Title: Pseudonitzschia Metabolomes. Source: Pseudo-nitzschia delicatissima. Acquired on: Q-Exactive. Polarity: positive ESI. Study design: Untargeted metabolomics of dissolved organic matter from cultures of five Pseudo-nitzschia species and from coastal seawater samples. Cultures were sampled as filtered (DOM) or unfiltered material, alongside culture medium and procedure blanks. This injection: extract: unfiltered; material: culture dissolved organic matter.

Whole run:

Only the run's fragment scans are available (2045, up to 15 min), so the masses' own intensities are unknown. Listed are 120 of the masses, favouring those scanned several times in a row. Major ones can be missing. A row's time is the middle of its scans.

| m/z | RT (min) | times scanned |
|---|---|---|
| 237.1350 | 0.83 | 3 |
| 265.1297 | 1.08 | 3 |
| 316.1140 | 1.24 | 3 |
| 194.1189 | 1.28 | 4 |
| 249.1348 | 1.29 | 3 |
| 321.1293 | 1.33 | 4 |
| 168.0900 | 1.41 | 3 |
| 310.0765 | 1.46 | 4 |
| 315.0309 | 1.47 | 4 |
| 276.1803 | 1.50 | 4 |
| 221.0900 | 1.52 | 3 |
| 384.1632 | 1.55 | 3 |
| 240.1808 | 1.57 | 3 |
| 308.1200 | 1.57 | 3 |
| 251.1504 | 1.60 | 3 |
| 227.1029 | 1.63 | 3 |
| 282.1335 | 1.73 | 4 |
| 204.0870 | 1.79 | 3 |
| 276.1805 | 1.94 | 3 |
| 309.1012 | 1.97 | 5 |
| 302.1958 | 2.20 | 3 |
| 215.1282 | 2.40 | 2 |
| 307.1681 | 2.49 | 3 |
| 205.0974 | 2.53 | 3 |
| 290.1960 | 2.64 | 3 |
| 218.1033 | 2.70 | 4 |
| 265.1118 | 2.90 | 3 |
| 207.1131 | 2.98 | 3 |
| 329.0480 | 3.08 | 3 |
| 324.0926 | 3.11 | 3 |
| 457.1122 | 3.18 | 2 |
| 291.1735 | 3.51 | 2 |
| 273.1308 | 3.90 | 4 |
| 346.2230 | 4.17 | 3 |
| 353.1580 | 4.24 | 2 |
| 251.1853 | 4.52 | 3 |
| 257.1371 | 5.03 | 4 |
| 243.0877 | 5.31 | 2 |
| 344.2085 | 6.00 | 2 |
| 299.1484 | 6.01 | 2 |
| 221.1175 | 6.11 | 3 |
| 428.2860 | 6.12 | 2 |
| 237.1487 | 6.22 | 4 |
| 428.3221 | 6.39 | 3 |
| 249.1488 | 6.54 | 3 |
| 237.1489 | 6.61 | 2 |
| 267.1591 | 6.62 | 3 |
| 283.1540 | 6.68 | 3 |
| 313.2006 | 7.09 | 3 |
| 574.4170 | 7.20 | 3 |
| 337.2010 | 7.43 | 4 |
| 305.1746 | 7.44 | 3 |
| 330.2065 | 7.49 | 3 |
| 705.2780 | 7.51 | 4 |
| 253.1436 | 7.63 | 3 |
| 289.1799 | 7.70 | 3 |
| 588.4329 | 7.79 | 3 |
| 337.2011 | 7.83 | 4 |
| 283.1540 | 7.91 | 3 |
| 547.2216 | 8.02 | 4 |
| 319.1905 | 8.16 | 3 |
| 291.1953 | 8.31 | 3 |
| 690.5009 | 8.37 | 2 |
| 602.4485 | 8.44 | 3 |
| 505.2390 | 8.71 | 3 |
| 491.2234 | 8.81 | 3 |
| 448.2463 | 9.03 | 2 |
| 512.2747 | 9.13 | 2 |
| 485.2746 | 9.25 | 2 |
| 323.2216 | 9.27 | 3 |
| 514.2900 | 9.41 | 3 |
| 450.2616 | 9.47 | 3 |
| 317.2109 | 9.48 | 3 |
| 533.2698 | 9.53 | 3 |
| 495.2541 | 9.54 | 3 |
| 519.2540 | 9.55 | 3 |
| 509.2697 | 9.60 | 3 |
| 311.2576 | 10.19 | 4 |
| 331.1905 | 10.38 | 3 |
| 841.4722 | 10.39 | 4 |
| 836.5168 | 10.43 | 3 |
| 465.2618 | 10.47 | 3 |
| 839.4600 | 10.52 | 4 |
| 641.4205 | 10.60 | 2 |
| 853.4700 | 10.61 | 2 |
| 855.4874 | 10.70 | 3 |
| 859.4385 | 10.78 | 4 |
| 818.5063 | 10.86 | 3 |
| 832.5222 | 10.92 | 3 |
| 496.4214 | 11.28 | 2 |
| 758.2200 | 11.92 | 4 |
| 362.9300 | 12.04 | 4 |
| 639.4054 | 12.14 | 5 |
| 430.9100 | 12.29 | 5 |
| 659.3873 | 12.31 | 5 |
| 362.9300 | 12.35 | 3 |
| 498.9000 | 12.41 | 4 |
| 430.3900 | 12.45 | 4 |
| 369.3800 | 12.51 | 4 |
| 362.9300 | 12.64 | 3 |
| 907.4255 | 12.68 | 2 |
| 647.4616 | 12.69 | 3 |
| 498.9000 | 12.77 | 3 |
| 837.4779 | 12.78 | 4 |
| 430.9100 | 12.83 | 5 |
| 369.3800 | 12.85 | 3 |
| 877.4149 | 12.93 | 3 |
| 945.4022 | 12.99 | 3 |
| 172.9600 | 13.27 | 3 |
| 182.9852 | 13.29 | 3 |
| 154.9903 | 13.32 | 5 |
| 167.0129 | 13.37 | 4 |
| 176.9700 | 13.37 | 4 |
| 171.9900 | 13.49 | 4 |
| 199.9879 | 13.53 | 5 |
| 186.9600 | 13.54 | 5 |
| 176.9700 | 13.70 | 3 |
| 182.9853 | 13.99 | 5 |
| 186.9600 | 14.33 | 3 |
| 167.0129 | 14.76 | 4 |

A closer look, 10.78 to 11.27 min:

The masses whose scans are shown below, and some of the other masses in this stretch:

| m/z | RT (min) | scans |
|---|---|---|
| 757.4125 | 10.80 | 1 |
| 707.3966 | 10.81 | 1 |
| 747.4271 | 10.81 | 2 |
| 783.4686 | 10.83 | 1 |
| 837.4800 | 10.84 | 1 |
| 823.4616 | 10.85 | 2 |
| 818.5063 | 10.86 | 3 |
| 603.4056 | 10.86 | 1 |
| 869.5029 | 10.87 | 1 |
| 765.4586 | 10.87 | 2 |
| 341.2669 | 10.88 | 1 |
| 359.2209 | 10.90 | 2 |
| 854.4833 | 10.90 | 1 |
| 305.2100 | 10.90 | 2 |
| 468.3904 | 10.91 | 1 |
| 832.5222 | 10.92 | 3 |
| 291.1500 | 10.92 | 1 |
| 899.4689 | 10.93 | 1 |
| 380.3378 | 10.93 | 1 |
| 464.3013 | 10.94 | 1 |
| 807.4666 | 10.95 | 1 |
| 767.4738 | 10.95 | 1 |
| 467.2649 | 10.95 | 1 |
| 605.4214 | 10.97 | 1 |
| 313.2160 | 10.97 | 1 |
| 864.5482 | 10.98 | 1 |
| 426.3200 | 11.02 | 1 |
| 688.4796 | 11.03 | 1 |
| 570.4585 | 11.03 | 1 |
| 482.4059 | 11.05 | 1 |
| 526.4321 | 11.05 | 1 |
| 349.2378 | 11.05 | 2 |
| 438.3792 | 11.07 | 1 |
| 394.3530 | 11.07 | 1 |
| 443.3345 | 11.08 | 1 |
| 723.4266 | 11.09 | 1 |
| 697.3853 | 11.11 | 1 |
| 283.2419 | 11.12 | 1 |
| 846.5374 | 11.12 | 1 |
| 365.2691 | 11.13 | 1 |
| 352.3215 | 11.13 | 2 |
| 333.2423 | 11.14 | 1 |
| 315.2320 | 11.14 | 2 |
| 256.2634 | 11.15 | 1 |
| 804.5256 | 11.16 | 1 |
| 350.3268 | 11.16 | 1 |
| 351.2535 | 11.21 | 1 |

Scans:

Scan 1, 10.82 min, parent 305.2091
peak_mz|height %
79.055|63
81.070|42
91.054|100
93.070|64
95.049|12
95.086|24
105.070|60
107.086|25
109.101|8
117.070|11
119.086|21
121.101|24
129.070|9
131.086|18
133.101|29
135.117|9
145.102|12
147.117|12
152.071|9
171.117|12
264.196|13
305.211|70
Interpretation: Low-mass fragments fit 135.117 C10H15+, 121.101 C9H13+, 109.101 C8H13+, 107.086 C8H11+, 105.070 C8H9+, 95.086 C7H11+, 95.049 C6H7O+, 93.070 C7H9+, 91.054 C7H7+, 81.070 C6H9+, 79.055 C6H7+. Possible markers: 91.054 (benzyl or tropylium).

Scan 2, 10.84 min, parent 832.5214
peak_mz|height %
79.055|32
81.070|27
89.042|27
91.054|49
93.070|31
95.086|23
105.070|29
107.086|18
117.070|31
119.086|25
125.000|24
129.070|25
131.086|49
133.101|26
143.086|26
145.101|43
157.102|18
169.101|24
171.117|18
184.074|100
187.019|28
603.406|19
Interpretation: Low-mass fragments fit 171.117 C13H15+, 169.101 C13H13+, 157.102 C12H13+, 145.101 C11H13+, 143.086 C11H11+, 133.101 C10H13+, 131.086 C10H11+, 129.070 C10H9+, 119.086 C9H11+, 117.070 C9H9+, 107.086 C8H11+, 105.070 C8H9+, 95.086 C7H11+, 93.070 C7H9+, 91.054 C7H7+, 81.070 C6H9+, 79.055 C6H7+. Possible markers: 91.054 (benzyl or tropylium).

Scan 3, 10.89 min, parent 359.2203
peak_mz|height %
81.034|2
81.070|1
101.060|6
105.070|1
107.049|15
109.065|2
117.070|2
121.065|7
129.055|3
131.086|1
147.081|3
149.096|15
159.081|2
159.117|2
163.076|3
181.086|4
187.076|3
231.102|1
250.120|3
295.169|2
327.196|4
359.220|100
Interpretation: Likely formula C22H30O4 ([M+H]+, ion C22H31O4+).
Assigned peaks: m/z 81.034 C5H5O+; m/z 81.070 C6H9+; m/z 101.060 C5H9O2+; m/z 105.070 C8H9+; m/z 107.049 C7H7O+; m/z 109.065 C7H9O+; m/z 117.070 C9H9+; m/z 121.065 C8H9O+; m/z 129.055 C6H9O3+; m/z 131.086 C10H11+; m/z 147.081 C10H11O+; m/z 149.096 C10H13O+; m/z 159.081 C11H11O+; m/z 159.117 C12H15+; m/z 163.076 C10H11O2+ (loss of C12H20O2); m/z 181.086 C10H13O3+ (loss of C12H18O); m/z 187.076 C12H11O2+ (loss of C10H20O2); m/z 231.102 C14H15O3+ (loss of C8H16O); m/z 250.120 C14H18O4+•; m/z 295.169 C20H23O2+; m/z 327.196 C21H27O3+ (loss of CH4O); m/z 359.220 C22H31O4+ (precursor)

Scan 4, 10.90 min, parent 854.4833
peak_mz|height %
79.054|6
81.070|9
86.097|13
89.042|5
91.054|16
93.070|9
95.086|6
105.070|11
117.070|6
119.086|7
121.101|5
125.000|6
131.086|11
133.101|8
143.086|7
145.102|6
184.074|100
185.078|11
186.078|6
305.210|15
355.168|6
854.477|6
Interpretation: Low-mass fragments fit 145.102 C11H13+, 143.086 C11H11+, 133.101 C10H13+, 131.086 C10H11+, 121.101 C9H13+, 119.086 C9H11+, 117.070 C9H9+, 105.070 C8H9+, 95.086 C7H11+, 93.070 C7H9+, 91.054 C7H7+, 86.097 C5H12N+, 81.070 C6H9+, 79.054 C6H7+. Possible markers: 91.054 (benzyl or tropylium).

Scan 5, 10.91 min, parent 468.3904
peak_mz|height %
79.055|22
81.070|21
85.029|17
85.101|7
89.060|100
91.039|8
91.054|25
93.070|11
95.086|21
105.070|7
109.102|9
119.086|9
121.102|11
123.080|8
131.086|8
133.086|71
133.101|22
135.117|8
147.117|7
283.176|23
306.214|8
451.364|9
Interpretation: Likely formula C24H50O7 ([M+NH4]+, ion C24H54NO7+). A better scan would help confirm this.
Assigned peaks: m/z 79.055 C6H7+; m/z 81.070 C6H9+; m/z 85.029 C4H5O2+; m/z 85.101 C6H13+; m/z 91.039 C3H7O3+; m/z 91.054 C7H7+; m/z 93.070 C7H9+; m/z 95.086 C7H11+; m/z 105.070 C8H9+; m/z 109.102 C8H13+; m/z 119.086 C9H11+; m/z 121.102 C9H13+; m/z 123.080 C8H11O+; m/z 131.086 C10H11+; m/z 133.101 C10H13+; m/z 135.117 C10H15+; m/z 147.117 C11H15+; m/z 283.176 C12H27O7+ (loss of C12H27N); m/z 451.364 C24H51O7+ (loss of NH3)
Candidates for C24H50O7 [M+NH4]+, with the chance of each: Hexaethylene glycol monododecyl ether, CCCCCCCCCCCCOCCOCCOCCOCCOCCOCCO (0.30); CCCCCCCCCCC(C)OCCOCCOCCOCCOCCOCCO (in silico) (0.04); none of these (0.66)

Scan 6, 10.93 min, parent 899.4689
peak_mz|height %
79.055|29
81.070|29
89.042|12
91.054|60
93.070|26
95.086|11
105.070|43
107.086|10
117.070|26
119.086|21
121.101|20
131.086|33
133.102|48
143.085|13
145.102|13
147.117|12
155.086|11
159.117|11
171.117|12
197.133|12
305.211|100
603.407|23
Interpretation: Low-mass fragments fit 171.117 C13H15+, 159.117 C12H15+, 155.086 C12H11+, 147.117 C11H15+, 145.102 C11H13+, 143.085 C11H11+, 133.102 C10H13+, 131.086 C10H11+, 121.101 C9H13+, 119.086 C9H11+, 117.070 C9H9+, 107.086 C8H11+, 105.070 C8H9+, 95.086 C7H11+, 93.070 C7H9+, 91.054 C7H7+, 81.070 C6H9+, 79.055 C6H7+. Possible markers: 91.054 (benzyl or tropylium).

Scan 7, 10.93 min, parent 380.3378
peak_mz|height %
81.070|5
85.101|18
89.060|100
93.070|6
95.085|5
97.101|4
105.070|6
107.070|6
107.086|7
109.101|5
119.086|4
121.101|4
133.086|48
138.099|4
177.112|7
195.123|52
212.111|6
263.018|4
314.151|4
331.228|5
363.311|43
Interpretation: [M+NH4]+ of C20H42O5; probably 3,6,9,12-Tetraoxatetracosan-1-ol, CCCCCCCCCCCCOCCOCCOCCOCCO or a near isomer. Likely class: Organooxygen compounds.
Assigned peaks: m/z 81.070 C6H9+; m/z 85.101 C6H13+; m/z 93.070 C7H9+; m/z 95.085 C7H11+; m/z 97.101 C7H13+; m/z 105.070 C8H9+; m/z 107.070 C4H11O3+; m/z 107.086 C8H11+; m/z 109.101 C8H13+; m/z 119.086 C9H11+; m/z 121.101 C9H13+; m/z 195.123 C8H19O5+ (loss of C12H27N); m/z 363.311 C20H43O5+ (loss of NH3)

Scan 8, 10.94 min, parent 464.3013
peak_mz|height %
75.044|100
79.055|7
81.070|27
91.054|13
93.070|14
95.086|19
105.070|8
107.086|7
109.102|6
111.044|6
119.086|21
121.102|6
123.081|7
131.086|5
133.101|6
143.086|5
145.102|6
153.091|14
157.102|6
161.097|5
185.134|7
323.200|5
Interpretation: Ion formula C26H42NO6+; adduct and structure open.
Assigned peaks: m/z 75.044 C3H7O2+; m/z 79.055 C6H7+; m/z 81.070 C6H9+; m/z 91.054 C7H7+; m/z 93.070 C7H9+; m/z 95.086 C7H11+; m/z 105.070 C8H9+; m/z 107.086 C8H11+; m/z 109.102 C8H13+; m/z 111.044 C6H7O2+; m/z 119.086 C9H11+; m/z 121.102 C9H13+; m/z 123.081 C8H11O+; m/z 131.086 C10H11+; m/z 133.101 C10H13+; m/z 143.086 C11H11+; m/z 145.102 C11H13+; m/z 153.091 C9H13O2+; m/z 157.102 C12H13+; m/z 161.097 C11H13O+; m/z 185.134 C14H17+

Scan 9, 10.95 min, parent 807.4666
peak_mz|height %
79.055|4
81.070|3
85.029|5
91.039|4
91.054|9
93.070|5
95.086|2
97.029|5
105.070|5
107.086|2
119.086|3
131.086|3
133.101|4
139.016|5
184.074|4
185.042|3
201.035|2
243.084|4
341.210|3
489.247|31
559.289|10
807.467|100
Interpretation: Low-mass fragments fit 133.101 C10H13+, 131.086 C10H11+, 119.086 C9H11+, 107.086 C8H11+, 105.070 C8H9+, 97.029 C5H5O2+, 95.086 C7H11+, 93.070 C7H9+, 91.054 C7H7+, 91.039 C3H7O3+, 85.029 C4H5O2+, 81.070 C6H9+, 79.055 C6H7+. Possible markers: 91.054 (benzyl or tropylium).

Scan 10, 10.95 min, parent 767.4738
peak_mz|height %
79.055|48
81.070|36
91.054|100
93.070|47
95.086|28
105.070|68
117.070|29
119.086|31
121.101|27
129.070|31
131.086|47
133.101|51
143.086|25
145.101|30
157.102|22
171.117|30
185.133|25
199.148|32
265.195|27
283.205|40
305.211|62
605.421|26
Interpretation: Neutral losses: C6H10O5 to 605.421. Low-mass fragments fit 171.117 C13H15+, 157.102 C12H13+, 145.101 C11H13+, 143.086 C11H11+, 133.101 C10H13+, 131.086 C10H11+, 129.070 C10H9+, 121.101 C9H13+, 119.086 C9H11+, 117.070 C9H9+, 105.070 C8H9+, 95.086 C7H11+, 93.070 C7H9+, 91.054 C7H7+, 81.070 C6H9+, 79.055 C6H7+. Possible markers: 91.054 (benzyl or tropylium).

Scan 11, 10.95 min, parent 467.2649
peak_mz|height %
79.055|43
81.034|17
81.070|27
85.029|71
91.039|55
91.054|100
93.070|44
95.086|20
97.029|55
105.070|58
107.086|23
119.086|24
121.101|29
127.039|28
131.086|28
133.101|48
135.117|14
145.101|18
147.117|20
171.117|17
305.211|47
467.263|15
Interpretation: Likely the lipid MGMG 16:4 (C25H40O9, [M+H-H2O]+).
Assigned peaks: m/z 79.055 C6H7+; m/z 81.034 C5H5O+; m/z 81.070 C6H9+; m/z 85.029 C4H5O2+; m/z 91.039 C3H7O3+; m/z 91.054 C7H7+; m/z 93.070 C7H9+; m/z 95.086 C7H11+; m/z 97.029 C5H5O2+; m/z 105.070 C8H9+; m/z 107.086 C8H11+; m/z 119.086 C9H11+; m/z 121.101 C9H13+; m/z 127.039 C6H7O3+; m/z 131.086 C10H11+; m/z 133.101 C10H13+; m/z 135.117 C10H15+; m/z 145.101 C11H13+; m/z 147.117 C11H15+; m/z 171.117 C13H15+; m/z 305.211 C19H29O3+ (loss of C6H10O5); m/z 467.263 C25H39O8+ (precursor)

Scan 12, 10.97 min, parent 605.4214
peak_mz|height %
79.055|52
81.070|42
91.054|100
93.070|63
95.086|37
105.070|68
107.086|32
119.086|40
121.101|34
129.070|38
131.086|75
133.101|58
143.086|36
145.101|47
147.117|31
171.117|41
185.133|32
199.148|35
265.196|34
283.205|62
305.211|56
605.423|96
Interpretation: Best ion formula, uncertain: C30H62NaO10+. Another ion of the same compound would help confirm this.
Assigned peaks: m/z 79.055 C6H7+; m/z 81.070 C6H9+; m/z 91.054 C7H7+; m/z 93.070 C7H9+; m/z 95.086 C7H11+; m/z 105.070 C8H9+; m/z 107.086 C8H11+; m/z 119.086 C9H11+; m/z 121.101 C9H13+; m/z 129.070 C10H9+; m/z 131.086 C10H11+; m/z 133.101 C10H13+; m/z 143.086 C11H11+; m/z 145.101 C11H13+; m/z 147.117 C11H15+; m/z 171.117 C13H15+; m/z 185.133 C14H17+; m/z 199.148 C15H19+; m/z 265.196 C20H25+; m/z 283.205 C20H27O+; m/z 305.211 C19H29O3+; m/z 605.423 C30H62NaO10+ (precursor)

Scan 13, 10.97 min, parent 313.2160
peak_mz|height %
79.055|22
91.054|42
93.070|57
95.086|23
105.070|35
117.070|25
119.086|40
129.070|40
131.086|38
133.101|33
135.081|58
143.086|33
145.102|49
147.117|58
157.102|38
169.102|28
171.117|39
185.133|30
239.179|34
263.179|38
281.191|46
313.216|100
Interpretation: Ion formula C21H29O2+; adduct and structure open.
Assigned peaks: m/z 79.055 C6H7+; m/z 91.054 C7H7+; m/z 93.070 C7H9+; m/z 95.086 C7H11+; m/z 105.070 C8H9+; m/z 117.070 C9H9+ (loss of C12H20O2); m/z 119.086 C9H11+ (loss of C12H18O2); m/z 129.070 C10H9+ (loss of C11H20O2); m/z 131.086 C10H11+ (loss of C11H18O2); m/z 133.101 C10H13+ (loss of C11H16O2); m/z 135.081 C9H11O+ (loss of C12H18O); m/z 143.086 C11H11+ (loss of C10H18O2); m/z 145.102 C11H13+ (loss of C10H16O2); m/z 147.117 C11H15+ (loss of C10H14O2); m/z 157.102 C12H13+ (loss of C9H16O2); m/z 169.102 C13H13+ (loss of C8H16O2); m/z 171.117 C13H15+ (loss of C8H14O2); m/z 185.133 C14H17+ (loss of C7H12O2); m/z 239.179 C18H23+ (loss of C3H6O2); m/z 263.179 C20H23+; m/z 281.191 C20H25O+ (loss of CH4O); m/z 313.216 C21H29O2+ (precursor)

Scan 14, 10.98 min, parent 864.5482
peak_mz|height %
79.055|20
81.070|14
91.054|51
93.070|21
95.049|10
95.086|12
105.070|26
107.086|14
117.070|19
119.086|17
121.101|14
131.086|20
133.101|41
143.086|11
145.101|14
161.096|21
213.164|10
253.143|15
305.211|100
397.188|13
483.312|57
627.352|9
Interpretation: Low-mass fragments fit 145.101 C11H13+, 143.086 C11H11+, 133.101 C10H13+, 131.086 C10H11+, 121.101 C9H13+, 119.086 C9H11+, 117.070 C9H9+, 107.086 C8H11+, 105.070 C8H9+, 95.086 C7H11+, 95.049 C6H7O+, 93.070 C7H9+, 91.054 C7H7+, 81.070 C6H9+, 79.055 C6H7+. Possible markers: 91.054 (benzyl or tropylium).

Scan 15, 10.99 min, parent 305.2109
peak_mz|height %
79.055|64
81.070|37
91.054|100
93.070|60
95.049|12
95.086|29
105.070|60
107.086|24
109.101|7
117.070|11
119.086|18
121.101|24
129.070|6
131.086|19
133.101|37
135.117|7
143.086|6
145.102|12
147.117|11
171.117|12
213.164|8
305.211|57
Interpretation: Ion formula C19H29O3+; adduct and structure open.
Assigned peaks: m/z 79.055 C6H7+; m/z 81.070 C6H9+; m/z 91.054 C7H7+; m/z 93.070 C7H9+; m/z 95.049 C6H7O+; m/z 95.086 C7H11+; m/z 105.070 C8H9+; m/z 107.086 C8H11+ (loss of C11H18O3); m/z 109.101 C8H13+ (loss of C11H16O3); m/z 117.070 C9H9+ (loss of C10H20O3); m/z 119.086 C9H11+ (loss of C10H18O3); m/z 121.101 C9H13+ (loss of C10H16O3); m/z 129.070 C10H9+ (loss of C9H20O3); m/z 131.086 C10H11+ (loss of C9H18O3); m/z 133.101 C10H13+ (loss of C9H16O3); m/z 135.117 C10H15+ (loss of C9H14O3); m/z 143.086 C11H11+ (loss of C8H18O3); m/z 145.102 C11H13+ (loss of C8H16O3); m/z 147.117 C11H15+ (loss of C8H14O3); m/z 171.117 C13H15+ (loss of C6H14O3); m/z 213.164 C16H21+ (loss of C3H8O3); m/z 305.211 C19H29O3+ (precursor)

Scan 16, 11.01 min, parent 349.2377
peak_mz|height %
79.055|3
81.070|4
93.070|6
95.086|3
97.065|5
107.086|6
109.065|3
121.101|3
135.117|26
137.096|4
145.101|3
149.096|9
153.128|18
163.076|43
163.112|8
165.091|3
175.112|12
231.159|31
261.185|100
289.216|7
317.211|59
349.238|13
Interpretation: Ion formula C21H33O4+; adduct and structure open.
Assigned peaks: m/z 93.070 C7H9+; m/z 97.065 C6H9O+; m/z 107.086 C8H11+; m/z 135.117 C10H15+; m/z 137.096 C9H13O+; m/z 149.096 C10H13O+; m/z 153.128 C10H17O+ (loss of C11H16O3); m/z 163.076 C10H11O2+ (loss of C11H22O2); m/z 163.112 C11H15O+ (loss of C10H18O3); m/z 175.112 C12H15O+ (loss of C9H18O3); m/z 231.159 C12H23O4+ (loss of C9H10); m/z 261.185 C17H25O2+ (loss of C4H8O2); m/z 289.216 C19H29O2+ (loss of C2H4O2); m/z 317.211 C20H29O3+ (loss of CH4O); m/z 349.238 C21H33O4+ (precursor)

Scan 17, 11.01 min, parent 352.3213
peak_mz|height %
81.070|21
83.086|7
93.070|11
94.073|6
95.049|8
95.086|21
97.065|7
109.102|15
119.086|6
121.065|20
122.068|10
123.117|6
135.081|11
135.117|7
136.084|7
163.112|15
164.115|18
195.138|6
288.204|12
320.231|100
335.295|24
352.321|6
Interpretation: Best ion formula, uncertain: C22H42NO2+. Some main peaks are unassigned, so the spectrum may be mixed.

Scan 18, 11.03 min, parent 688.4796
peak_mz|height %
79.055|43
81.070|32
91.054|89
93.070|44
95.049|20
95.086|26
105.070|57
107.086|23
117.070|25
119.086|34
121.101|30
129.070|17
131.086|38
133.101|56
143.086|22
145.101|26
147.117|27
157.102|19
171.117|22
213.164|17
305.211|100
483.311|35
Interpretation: Best ion formula, uncertain: C40H66NO8+.
Assigned peaks: m/z 79.055 C6H7+; m/z 81.070 C6H9+; m/z 91.054 C7H7+; m/z 93.070 C7H9+; m/z 95.049 C6H7O+; m/z 95.086 C7H11+; m/z 105.070 C8H9+; m/z 107.086 C8H11+; m/z 117.070 C9H9+; m/z 119.086 C9H11+; m/z 121.101 C9H13+; m/z 129.070 C10H9+; m/z 131.086 C10H11+; m/z 133.101 C10H13+; m/z 143.086 C11H11+; m/z 145.101 C11H13+; m/z 147.117 C11H15+; m/z 157.102 C12H13+; m/z 171.117 C13H15+; m/z 213.164 C16H21+; m/z 305.211 C19H29O3+; m/z 483.311 C30H43O5+

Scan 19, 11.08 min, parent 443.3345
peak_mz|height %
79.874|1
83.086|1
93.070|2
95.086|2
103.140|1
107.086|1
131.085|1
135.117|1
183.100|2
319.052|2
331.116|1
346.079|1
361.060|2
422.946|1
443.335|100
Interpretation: Likely formula C23H48O6 ([M+Na]+, ion C23H48NaO6+). Likely class: Organooxygen compounds. Another ion of the same compound would help confirm this.
Assigned peaks: m/z 83.086 C6H11+; m/z 93.070 C7H9+; m/z 95.086 C7H11+; m/z 107.086 C8H11+; m/z 131.085 C10H11+; m/z 135.117 C10H15+; m/z 183.100 C8H16NaO3+; m/z 443.335 C23H48NaO6+ (precursor)

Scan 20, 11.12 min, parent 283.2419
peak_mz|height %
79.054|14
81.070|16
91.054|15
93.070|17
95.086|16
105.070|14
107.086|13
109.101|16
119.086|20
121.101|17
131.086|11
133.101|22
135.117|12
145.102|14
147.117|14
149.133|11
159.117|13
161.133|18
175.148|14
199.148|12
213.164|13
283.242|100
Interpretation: Ion formula C21H31+; adduct and structure open.
Assigned peaks: m/z 79.054 C6H7+; m/z 81.070 C6H9+; m/z 91.054 C7H7+ (loss of C14H24); m/z 93.070 C7H9+ (loss of C14H22); m/z 95.086 C7H11+ (loss of C14H20); m/z 105.070 C8H9+ (loss of C13H22); m/z 107.086 C8H11+ (loss of C13H20); m/z 109.101 C8H13+ (loss of C13H18); m/z 119.086 C9H11+ (loss of C12H20); m/z 121.101 C9H13+ (loss of C12H18); m/z 131.086 C10H11+ (loss of C11H20); m/z 133.101 C10H13+ (loss of C11H18); m/z 135.117 C10H15+ (loss of C11H16); m/z 145.102 C11H13+ (loss of C10H18); m/z 147.117 C11H15+ (loss of C10H16); m/z 149.133 C11H17+ (loss of C10H14); m/z 159.117 C12H15+ (loss of C9H16); m/z 161.133 C12H17+ (loss of C9H14); m/z 175.148 C13H19+ (loss of C8H12); m/z 199.148 C15H19+ (loss of C6H12); m/z 213.164 C16H21+ (loss of C5H10); m/z 283.242 C21H31+ (precursor)
Candidates for C21H34O2 [M+H-2H2O]+, with the chance of each: C=CC1CCC2C3C(O)CC4CC(O)CCC4(C)C3CCC12C (0.15); C=CC1CCC2C3CCC4CC(O)CCC4(C)C3CC(O)C12C (0.09); none of these (0.76)

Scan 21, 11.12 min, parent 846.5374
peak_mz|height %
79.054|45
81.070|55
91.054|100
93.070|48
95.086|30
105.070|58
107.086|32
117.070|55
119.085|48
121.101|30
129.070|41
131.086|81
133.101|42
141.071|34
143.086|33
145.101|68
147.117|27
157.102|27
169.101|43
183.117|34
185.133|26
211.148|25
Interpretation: Best ion formula, uncertain: C47H76NO12+.
Assigned peaks: m/z 79.054 C6H7+; m/z 81.070 C6H9+; m/z 91.054 C7H7+; m/z 93.070 C7H9+; m/z 95.086 C7H11+; m/z 105.070 C8H9+; m/z 107.086 C8H11+; m/z 117.070 C9H9+; m/z 119.085 C9H11+; m/z 121.101 C9H13+; m/z 129.070 C10H9+; m/z 131.086 C10H11+; m/z 133.101 C10H13+; m/z 141.071 C11H9+; m/z 143.086 C11H11+; m/z 145.101 C11H13+; m/z 147.117 C11H15+; m/z 157.102 C12H13+; m/z 169.101 C13H13+; m/z 183.117 C14H15+; m/z 185.133 C14H17+; m/z 211.148 C16H19+

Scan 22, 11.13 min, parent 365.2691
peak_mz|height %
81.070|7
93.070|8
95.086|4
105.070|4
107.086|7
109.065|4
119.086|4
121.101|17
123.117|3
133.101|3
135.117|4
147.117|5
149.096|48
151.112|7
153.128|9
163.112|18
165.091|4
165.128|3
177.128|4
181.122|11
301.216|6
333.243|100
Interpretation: Ion formula C22H37O4+; adduct and structure open.
Assigned peaks: m/z 81.070 C6H9+; m/z 93.070 C7H9+; m/z 105.070 C8H9+; m/z 107.086 C8H11+; m/z 119.086 C9H11+; m/z 121.101 C9H13+; m/z 147.117 C11H15+; m/z 149.096 C10H13O+; m/z 151.112 C10H15O+; m/z 153.128 C10H17O+; m/z 163.112 C11H15O+; m/z 177.128 C12H17O+ (loss of C10H20O3); m/z 181.122 C11H17O2+ (loss of C11H20O2); m/z 301.216 C20H29O2+; m/z 333.243 C21H33O3+ (loss of CH4O)

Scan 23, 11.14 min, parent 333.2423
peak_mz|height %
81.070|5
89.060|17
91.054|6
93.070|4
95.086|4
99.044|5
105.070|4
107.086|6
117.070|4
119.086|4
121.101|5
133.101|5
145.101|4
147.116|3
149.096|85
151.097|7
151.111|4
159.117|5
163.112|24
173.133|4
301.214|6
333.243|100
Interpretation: Ion formula C21H33O3+; adduct and structure open.
Assigned peaks: m/z 81.070 C6H9+; m/z 91.054 C7H7+; m/z 93.070 C7H9+; m/z 95.086 C7H11+; m/z 99.044 C5H7O2+; m/z 105.070 C8H9+; m/z 107.086 C8H11+; m/z 117.070 C9H9+; m/z 119.086 C9H11+; m/z 121.101 C9H13+; m/z 133.101 C10H13+; m/z 145.101 C11H13+ (loss of C10H20O3); m/z 149.096 C10H13O+ (loss of C11H20O2); m/z 151.111 C10H15O+ (loss of C11H18O2); m/z 159.117 C12H15+ (loss of C9H18O3); m/z 163.112 C11H15O+ (loss of C10H18O2); m/z 173.133 C13H17+ (loss of C8H16O3); m/z 333.243 C21H33O3+ (precursor)

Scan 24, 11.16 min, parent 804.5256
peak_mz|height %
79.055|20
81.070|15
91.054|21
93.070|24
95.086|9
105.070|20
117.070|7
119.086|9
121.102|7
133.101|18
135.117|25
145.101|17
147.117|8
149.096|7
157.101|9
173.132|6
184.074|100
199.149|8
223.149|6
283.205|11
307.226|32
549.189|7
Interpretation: Low-mass fragments fit 173.132 C13H17+, 157.101 C12H13+, 149.096 C10H13O+, 147.117 C11H15+, 145.101 C11H13+, 135.117 C10H15+, 133.101 C10H13+, 121.102 C9H13+, 119.086 C9H11+, 117.070 C9H9+, 105.070 C8H9+, 95.086 C7H11+, 93.070 C7H9+, 91.054 C7H7+, 81.070 C6H9+, 79.055 C6H7+. Possible markers: 91.054 (benzyl or tropylium).

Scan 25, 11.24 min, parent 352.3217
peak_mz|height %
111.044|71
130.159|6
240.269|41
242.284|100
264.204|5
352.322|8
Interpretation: Ion formula C22H42NO2+; adduct and structure open.
Assigned peaks: m/z 111.044 C6H7O2+; m/z 130.159 C8H20N+; m/z 240.269 C16H34N+ (loss of C6H8O2); m/z 242.284 C16H36N+ (loss of C6H6O2); m/z 352.322 C22H42NO2+ (precursor)

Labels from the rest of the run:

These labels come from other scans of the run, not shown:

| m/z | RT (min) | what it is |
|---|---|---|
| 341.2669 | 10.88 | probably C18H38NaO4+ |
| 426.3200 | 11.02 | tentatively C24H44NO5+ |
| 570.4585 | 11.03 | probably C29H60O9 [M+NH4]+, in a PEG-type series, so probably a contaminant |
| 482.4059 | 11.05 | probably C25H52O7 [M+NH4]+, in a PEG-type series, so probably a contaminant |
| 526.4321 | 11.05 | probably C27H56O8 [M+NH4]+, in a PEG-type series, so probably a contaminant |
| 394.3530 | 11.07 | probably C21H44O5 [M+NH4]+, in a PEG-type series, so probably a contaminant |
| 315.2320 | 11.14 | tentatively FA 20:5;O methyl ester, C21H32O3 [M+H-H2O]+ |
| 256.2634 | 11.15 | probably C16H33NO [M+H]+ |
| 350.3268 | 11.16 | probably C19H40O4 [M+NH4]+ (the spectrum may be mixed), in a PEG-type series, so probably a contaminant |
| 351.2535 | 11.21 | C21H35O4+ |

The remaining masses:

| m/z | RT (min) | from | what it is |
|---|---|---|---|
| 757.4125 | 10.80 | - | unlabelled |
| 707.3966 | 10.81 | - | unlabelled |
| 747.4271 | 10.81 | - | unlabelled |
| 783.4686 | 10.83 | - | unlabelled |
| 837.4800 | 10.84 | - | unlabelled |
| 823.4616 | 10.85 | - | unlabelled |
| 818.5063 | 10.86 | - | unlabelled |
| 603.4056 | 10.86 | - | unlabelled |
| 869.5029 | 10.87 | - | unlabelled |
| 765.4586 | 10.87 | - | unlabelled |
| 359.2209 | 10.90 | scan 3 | probably C22H30O4 [M+H]+ |
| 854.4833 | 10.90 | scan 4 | unlabelled |
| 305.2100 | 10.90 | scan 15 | C19H29O3+ |
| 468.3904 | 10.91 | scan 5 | probably C24H50O7 [M+NH4]+ |
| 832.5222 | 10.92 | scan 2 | unlabelled |
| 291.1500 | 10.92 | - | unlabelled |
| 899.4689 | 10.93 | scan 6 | unlabelled |
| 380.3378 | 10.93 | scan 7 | likely 3,6,9,12-Tetraoxatetracosan-1-ol or an isomer, C20H42O5 [M+NH4]+, usually a lab contaminant |
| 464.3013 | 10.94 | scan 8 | C26H42NO6+ |
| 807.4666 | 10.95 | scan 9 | unlabelled |
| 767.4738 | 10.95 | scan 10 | unlabelled |
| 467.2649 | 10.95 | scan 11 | likely MGMG 16:4, C25H40O9 [M+H-H2O]+ |
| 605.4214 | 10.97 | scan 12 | tentatively C30H62NaO10+ |
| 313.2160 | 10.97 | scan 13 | C21H29O2+ |
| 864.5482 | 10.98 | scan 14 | unlabelled |
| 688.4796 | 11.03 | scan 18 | tentatively C40H66NO8+ |
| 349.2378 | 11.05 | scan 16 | C21H33O4+ |
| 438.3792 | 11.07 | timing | probably [M+NH4]+ of the molecule that gives 443.3345 (C23H48O6) |
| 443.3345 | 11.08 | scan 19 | probably C23H48O6 [M+Na]+ |
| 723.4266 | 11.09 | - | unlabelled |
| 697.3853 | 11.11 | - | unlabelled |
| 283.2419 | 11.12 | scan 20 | C21H31+ |
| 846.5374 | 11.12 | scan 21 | tentatively C47H76NO12+ |
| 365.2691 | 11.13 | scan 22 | C22H37O4+ |
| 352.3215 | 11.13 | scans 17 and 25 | tentatively C22H42NO2+ (the spectrum may be mixed) |
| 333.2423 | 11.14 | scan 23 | C21H33O3+ |
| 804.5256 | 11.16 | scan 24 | unlabelled |

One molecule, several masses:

- At 11.08 min, 2 masses probably come from one molecule, C23H48O6: 443.3345 [M+Na]+ and 438.3792 [M+NH4]+.